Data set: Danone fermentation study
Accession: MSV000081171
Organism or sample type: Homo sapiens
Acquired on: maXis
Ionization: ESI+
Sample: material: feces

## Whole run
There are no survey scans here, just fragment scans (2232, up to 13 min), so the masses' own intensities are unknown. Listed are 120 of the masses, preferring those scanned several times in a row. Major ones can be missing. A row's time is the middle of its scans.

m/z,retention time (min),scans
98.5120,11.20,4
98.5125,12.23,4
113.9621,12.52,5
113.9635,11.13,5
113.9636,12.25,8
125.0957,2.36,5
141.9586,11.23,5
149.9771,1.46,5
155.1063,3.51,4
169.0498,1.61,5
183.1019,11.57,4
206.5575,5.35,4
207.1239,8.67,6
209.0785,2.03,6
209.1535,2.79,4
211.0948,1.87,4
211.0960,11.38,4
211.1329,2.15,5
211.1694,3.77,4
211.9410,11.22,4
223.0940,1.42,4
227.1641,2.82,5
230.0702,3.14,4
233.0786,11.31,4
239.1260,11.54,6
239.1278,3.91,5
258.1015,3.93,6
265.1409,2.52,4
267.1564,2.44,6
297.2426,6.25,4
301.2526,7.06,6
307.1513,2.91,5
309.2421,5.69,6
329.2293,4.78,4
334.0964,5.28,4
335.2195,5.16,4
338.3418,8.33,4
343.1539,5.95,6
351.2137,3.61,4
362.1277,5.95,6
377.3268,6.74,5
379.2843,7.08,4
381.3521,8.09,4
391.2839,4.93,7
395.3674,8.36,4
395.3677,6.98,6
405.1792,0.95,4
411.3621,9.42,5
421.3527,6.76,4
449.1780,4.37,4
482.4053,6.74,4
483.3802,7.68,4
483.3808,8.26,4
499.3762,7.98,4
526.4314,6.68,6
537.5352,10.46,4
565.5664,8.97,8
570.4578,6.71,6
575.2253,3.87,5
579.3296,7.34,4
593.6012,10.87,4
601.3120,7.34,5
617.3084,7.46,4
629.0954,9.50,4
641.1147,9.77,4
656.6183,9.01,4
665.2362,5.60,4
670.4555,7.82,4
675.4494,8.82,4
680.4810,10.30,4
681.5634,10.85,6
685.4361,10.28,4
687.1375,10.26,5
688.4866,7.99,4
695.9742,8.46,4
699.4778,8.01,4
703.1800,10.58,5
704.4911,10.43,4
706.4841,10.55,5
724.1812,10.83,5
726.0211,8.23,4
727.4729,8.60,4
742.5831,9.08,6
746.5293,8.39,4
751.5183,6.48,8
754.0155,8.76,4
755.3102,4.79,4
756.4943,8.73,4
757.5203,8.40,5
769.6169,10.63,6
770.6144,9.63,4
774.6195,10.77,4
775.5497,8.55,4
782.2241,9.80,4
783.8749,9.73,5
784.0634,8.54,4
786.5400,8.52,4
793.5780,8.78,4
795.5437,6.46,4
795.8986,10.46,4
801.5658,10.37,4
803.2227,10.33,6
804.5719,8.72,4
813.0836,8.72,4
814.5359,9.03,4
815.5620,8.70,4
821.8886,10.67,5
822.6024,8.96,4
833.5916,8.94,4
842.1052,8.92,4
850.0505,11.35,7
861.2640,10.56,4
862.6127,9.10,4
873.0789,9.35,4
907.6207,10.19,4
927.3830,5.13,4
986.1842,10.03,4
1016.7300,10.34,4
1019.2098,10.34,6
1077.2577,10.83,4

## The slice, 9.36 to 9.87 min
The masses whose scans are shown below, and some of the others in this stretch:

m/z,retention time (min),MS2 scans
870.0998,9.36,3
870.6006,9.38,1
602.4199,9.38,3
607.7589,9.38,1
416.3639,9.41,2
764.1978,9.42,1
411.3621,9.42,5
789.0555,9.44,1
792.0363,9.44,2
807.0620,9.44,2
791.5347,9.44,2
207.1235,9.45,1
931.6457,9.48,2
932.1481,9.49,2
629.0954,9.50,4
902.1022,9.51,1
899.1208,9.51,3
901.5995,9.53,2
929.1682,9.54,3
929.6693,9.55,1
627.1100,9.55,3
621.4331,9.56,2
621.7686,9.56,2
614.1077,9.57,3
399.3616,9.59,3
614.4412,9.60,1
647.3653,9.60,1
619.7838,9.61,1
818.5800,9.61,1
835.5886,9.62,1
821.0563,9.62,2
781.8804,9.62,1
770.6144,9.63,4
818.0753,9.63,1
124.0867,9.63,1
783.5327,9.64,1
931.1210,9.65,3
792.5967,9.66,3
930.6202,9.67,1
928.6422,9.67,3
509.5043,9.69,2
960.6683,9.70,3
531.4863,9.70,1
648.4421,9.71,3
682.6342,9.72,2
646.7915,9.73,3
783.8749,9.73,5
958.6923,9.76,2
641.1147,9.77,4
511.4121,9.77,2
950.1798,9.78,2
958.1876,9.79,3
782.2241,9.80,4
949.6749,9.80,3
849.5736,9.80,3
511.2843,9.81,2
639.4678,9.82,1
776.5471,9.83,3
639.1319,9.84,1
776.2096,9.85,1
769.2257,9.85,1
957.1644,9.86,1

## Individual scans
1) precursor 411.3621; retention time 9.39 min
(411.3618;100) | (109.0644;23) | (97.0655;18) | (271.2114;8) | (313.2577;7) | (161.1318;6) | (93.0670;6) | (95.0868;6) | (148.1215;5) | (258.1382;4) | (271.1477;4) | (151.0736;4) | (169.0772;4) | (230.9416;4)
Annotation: Tentative composition C29H47O+.

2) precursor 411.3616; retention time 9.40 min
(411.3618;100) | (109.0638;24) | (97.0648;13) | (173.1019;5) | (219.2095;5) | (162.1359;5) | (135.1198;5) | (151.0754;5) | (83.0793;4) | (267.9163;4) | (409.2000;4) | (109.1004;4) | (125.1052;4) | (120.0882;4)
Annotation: Tentative composition C29H47O+. This scan alone may not settle the call.

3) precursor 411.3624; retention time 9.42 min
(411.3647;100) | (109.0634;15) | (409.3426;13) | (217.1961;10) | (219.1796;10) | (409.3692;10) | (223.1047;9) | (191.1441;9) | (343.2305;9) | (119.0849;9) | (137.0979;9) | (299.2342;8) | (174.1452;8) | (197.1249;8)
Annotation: Tentative composition C29H47O+. This scan alone may not settle the call.

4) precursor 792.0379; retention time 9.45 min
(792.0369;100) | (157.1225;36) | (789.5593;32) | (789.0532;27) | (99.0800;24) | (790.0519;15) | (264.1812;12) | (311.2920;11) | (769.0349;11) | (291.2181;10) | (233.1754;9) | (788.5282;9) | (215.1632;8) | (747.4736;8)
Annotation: Fragments with one fitting formula: 157.1225 C9H17O2+.

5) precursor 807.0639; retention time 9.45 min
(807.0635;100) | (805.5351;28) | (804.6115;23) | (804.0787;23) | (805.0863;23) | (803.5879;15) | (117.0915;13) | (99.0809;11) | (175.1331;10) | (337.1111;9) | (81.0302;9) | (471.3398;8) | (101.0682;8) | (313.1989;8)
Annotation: Tentative composition C34H24NaO22+.

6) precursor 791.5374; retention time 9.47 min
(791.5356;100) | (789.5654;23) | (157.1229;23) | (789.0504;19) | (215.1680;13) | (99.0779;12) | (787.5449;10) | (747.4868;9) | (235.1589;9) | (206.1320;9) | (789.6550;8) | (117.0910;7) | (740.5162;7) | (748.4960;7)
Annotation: Fragments with one fitting formula: 157.1229 C9H17O2+, 117.0910 C6H13O2+.

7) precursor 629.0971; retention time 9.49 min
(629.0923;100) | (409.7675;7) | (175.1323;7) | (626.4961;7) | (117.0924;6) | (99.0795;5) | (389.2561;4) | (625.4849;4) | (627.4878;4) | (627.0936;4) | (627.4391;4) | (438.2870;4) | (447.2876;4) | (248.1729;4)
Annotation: Likely inorganic or metal-containing ion. This scan alone may not settle the call.

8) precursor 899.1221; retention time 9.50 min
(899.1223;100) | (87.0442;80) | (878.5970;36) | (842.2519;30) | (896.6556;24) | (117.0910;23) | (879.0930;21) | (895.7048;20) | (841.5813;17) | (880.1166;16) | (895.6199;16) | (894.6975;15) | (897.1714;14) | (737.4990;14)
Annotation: Fragments with one fitting formula: 117.0910 C6H13O2+, 87.0442 C4H7O2+.

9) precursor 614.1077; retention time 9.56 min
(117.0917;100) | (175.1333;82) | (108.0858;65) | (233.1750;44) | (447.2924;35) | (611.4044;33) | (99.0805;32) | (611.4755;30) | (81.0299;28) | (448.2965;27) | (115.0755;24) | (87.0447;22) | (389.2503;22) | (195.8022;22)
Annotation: Fragments with one fitting formula: 117.0917 C6H13O2+, 115.0755 C6H11O2+, 99.0805 C6H11O+, 87.0447 C4H7O2+.

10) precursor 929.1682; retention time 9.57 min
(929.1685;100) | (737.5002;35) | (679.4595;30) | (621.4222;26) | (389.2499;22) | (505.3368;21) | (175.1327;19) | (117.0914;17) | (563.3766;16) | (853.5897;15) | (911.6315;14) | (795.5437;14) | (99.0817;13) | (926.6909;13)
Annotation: Fragments with one fitting formula: 117.0914 C6H13O2+.

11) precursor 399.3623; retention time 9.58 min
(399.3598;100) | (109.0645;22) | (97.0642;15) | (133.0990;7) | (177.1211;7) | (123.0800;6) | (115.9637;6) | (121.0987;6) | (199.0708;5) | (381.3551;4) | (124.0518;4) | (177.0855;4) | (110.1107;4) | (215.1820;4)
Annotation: Tentative composition C28H47O+.

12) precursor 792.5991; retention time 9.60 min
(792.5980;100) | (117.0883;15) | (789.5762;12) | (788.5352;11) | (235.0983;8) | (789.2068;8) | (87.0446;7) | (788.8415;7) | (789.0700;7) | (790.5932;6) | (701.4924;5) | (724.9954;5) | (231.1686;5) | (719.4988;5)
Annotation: Tentative composition C44H83NNaO9+. This ion alone may not settle the call.

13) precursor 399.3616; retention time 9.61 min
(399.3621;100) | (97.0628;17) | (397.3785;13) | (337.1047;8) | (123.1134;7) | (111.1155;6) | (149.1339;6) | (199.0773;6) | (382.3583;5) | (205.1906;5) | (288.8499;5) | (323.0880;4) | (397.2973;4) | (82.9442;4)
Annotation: Composition C28H47O+; not identified further. This scan alone may not settle the call.

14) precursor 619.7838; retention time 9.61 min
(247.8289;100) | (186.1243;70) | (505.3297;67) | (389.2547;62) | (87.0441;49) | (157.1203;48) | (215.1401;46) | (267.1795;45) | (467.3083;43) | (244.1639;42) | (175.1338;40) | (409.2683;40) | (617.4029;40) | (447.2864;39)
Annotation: Fragments with one fitting formula: 87.0441 C4H7O2+.

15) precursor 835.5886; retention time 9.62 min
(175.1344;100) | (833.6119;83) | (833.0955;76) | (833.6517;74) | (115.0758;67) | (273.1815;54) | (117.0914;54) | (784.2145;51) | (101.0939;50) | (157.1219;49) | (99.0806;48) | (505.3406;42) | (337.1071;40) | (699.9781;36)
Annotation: Fragments with one fitting formula: 117.0914 C6H13O2+, 115.0758 C6H11O2+, 99.0806 C6H11O+.

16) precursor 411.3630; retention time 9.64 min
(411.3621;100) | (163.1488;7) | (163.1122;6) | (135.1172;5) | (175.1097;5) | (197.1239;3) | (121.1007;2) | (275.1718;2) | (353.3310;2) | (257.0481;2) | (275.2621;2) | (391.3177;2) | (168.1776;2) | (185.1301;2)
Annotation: Fragments with one fitting formula: 163.1488 C12H19+, 163.1122 C11H15O+, 135.1172 C10H15+, 121.1007 C9H13+.

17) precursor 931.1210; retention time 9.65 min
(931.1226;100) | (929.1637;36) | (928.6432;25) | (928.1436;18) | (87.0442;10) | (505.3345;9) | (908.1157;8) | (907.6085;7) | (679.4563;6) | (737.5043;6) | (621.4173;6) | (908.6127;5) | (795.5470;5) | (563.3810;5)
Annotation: Fragments with one fitting formula: 87.0442 C4H7O2+.

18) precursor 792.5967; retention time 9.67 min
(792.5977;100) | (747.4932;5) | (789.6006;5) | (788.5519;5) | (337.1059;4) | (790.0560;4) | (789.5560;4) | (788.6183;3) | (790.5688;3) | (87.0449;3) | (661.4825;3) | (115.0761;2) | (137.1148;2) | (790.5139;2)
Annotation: Composition C44H83NNaO9+; not identified further. This ion alone may not settle the call.

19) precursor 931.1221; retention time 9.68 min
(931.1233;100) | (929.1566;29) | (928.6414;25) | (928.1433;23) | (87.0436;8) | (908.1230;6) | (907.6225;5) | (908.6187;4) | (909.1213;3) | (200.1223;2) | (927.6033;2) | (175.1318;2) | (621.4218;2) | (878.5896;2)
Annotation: Fragments with one fitting formula: 87.0436 C4H7O2+.

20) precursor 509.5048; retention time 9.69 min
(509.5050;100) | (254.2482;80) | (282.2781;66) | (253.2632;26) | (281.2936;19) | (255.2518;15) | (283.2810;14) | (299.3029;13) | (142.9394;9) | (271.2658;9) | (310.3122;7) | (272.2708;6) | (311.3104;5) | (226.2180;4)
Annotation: [M+H]+ of C32H64N2O2; a weak lead is N-[2-(tetradecanoylamino)ethyl]hexadecanamide, CCCCCCCCCCCCCCCC(=O)NCCNC(=O)CCCCCCCCCCCCC or something close to it. This scan alone may not settle the call.
Peak formulas, by exact mass: 253.2632: C16H33N2+; 254.2482: C16H32NO+; 282.2781: C18H36NO+; 509.5050: C32H65N2O2+ precursor

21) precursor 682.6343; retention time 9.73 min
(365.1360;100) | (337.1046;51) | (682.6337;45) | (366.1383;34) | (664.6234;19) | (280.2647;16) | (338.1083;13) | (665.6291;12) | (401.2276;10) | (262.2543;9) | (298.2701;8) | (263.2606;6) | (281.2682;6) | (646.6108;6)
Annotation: Composition C42H84NO5+; not identified further. This scan alone may not settle the call.

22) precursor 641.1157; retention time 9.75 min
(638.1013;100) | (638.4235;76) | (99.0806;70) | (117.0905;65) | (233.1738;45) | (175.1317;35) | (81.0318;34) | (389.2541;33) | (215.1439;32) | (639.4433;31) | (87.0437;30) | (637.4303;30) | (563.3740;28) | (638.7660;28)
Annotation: Tentative composition C30H25O16+. This scan alone may not settle the call. Much of the strong signal is not assigned to this ion.

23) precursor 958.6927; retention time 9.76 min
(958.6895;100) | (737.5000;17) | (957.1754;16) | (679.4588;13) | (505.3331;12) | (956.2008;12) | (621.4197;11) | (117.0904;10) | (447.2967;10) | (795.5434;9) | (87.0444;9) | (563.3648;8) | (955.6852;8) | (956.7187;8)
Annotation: Fragments with one fitting formula: 87.0444 C4H7O2+.

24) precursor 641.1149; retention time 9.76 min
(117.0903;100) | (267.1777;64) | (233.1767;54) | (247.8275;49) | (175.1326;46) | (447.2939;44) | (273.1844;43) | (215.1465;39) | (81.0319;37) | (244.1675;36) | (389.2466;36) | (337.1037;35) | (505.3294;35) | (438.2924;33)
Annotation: Tentative composition C30H25O16+. This scan alone may not settle the call. Much of the strong signal is not assigned to this ion.

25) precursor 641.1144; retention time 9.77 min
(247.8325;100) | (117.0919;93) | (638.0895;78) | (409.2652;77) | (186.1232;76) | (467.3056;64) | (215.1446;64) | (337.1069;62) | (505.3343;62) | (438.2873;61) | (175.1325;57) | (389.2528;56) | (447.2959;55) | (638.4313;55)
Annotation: Tentative composition C30H25O16+. This scan alone may not settle the call. Much of the strong signal is not assigned to this ion.

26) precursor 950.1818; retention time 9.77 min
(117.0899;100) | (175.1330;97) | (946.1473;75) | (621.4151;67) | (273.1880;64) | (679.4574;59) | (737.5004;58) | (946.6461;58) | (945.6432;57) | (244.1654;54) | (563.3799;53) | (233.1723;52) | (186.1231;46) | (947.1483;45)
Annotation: Not annotated.

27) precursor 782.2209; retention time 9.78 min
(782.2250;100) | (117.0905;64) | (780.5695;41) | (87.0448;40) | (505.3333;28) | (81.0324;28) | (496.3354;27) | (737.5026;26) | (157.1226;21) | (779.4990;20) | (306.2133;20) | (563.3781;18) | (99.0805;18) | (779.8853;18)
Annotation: Fragments with one fitting formula: 157.1226 C9H17O2+, 99.0805 C6H11O+, 87.0448 C4H7O2+.

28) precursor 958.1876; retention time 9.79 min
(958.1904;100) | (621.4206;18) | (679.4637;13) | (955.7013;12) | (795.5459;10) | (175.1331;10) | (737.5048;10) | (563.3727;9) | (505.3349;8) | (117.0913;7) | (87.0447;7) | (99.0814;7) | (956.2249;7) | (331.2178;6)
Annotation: Fragments with one fitting formula: 117.0913 C6H13O2+, 87.0447 C4H7O2+.

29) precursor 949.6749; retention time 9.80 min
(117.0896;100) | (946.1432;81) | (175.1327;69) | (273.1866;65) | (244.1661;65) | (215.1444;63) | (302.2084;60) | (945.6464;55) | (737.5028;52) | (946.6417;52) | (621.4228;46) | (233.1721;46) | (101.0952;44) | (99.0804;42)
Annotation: Unassigned.

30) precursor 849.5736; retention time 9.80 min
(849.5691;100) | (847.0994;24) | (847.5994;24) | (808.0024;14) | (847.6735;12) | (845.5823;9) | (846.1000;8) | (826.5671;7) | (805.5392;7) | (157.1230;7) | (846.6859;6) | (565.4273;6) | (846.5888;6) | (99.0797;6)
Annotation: Fragments with one fitting formula: 157.1230 C9H17O2+.

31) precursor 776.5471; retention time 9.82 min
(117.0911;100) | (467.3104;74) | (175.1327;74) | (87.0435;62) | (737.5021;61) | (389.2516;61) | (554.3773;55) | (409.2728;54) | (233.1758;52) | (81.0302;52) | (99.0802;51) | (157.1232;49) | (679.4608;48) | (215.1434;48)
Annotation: Fragments with one fitting formula: 117.0911 C6H13O2+, 87.0435 C4H7O2+.

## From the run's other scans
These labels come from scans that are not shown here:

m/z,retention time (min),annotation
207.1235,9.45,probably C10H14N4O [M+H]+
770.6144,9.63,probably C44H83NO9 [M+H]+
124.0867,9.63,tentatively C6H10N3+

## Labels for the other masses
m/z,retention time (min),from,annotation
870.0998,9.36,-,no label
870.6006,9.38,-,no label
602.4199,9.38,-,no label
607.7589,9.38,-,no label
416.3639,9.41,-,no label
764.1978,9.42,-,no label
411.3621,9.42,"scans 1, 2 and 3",tentatively C29H47O+
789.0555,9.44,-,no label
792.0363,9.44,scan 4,no label
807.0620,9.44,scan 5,tentatively C34H24NaO22+
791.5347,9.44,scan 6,no label
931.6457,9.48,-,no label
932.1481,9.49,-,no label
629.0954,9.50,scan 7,probably an inorganic or metal-containing ion
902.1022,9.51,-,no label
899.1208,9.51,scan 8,no label
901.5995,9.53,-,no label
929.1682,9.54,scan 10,no label
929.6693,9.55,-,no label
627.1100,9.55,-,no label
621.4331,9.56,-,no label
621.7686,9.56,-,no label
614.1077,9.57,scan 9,no label
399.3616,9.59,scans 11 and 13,tentatively C28H47O+
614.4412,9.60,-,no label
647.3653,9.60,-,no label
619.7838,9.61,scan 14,no label
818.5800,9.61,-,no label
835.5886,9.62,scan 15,no label
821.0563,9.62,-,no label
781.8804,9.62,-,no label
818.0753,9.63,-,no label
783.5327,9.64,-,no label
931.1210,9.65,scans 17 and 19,no label
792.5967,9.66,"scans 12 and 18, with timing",probably [M+Na]+ of the molecule that gives 770.6144 (C44H83NO9)
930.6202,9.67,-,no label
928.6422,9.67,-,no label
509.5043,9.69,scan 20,"tentatively N-[2-(tetradecanoylamino)ethyl]hexadecanamide or an isomer, C32H64N2O2 [M+H]+, usually a lab contaminant"
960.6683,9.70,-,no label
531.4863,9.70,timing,"probably [M+Na]+ of the molecule that gives 509.5043 (C32H64N2O2), usually a lab contaminant"
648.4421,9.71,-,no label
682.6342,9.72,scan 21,probably C42H84NO5+
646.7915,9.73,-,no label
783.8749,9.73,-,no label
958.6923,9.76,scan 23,no label
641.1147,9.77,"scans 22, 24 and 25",tentatively C30H25O16+ (the spectrum may be mixed)
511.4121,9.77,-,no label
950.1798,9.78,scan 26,no label
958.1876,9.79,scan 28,no label
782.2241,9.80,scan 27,no label
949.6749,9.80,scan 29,no label
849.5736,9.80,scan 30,no label
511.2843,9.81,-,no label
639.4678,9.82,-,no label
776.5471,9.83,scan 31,no label
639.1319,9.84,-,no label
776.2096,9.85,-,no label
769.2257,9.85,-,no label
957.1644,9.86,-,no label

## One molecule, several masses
- At 9.63 min, 2 masses probably come from one molecule, C44H83NO9: 770.6144 [M+H]+ and 792.5967 [M+Na]+.
- At 9.69 min, 2 masses probably come from one molecule, tentatively N-[2-(tetradecanoylamino)ethyl]hexadecanamide or an isomer (C32H64N2O2), usually a lab contaminant: 509.5043 [M+H]+ and 531.4863 [M+Na]+.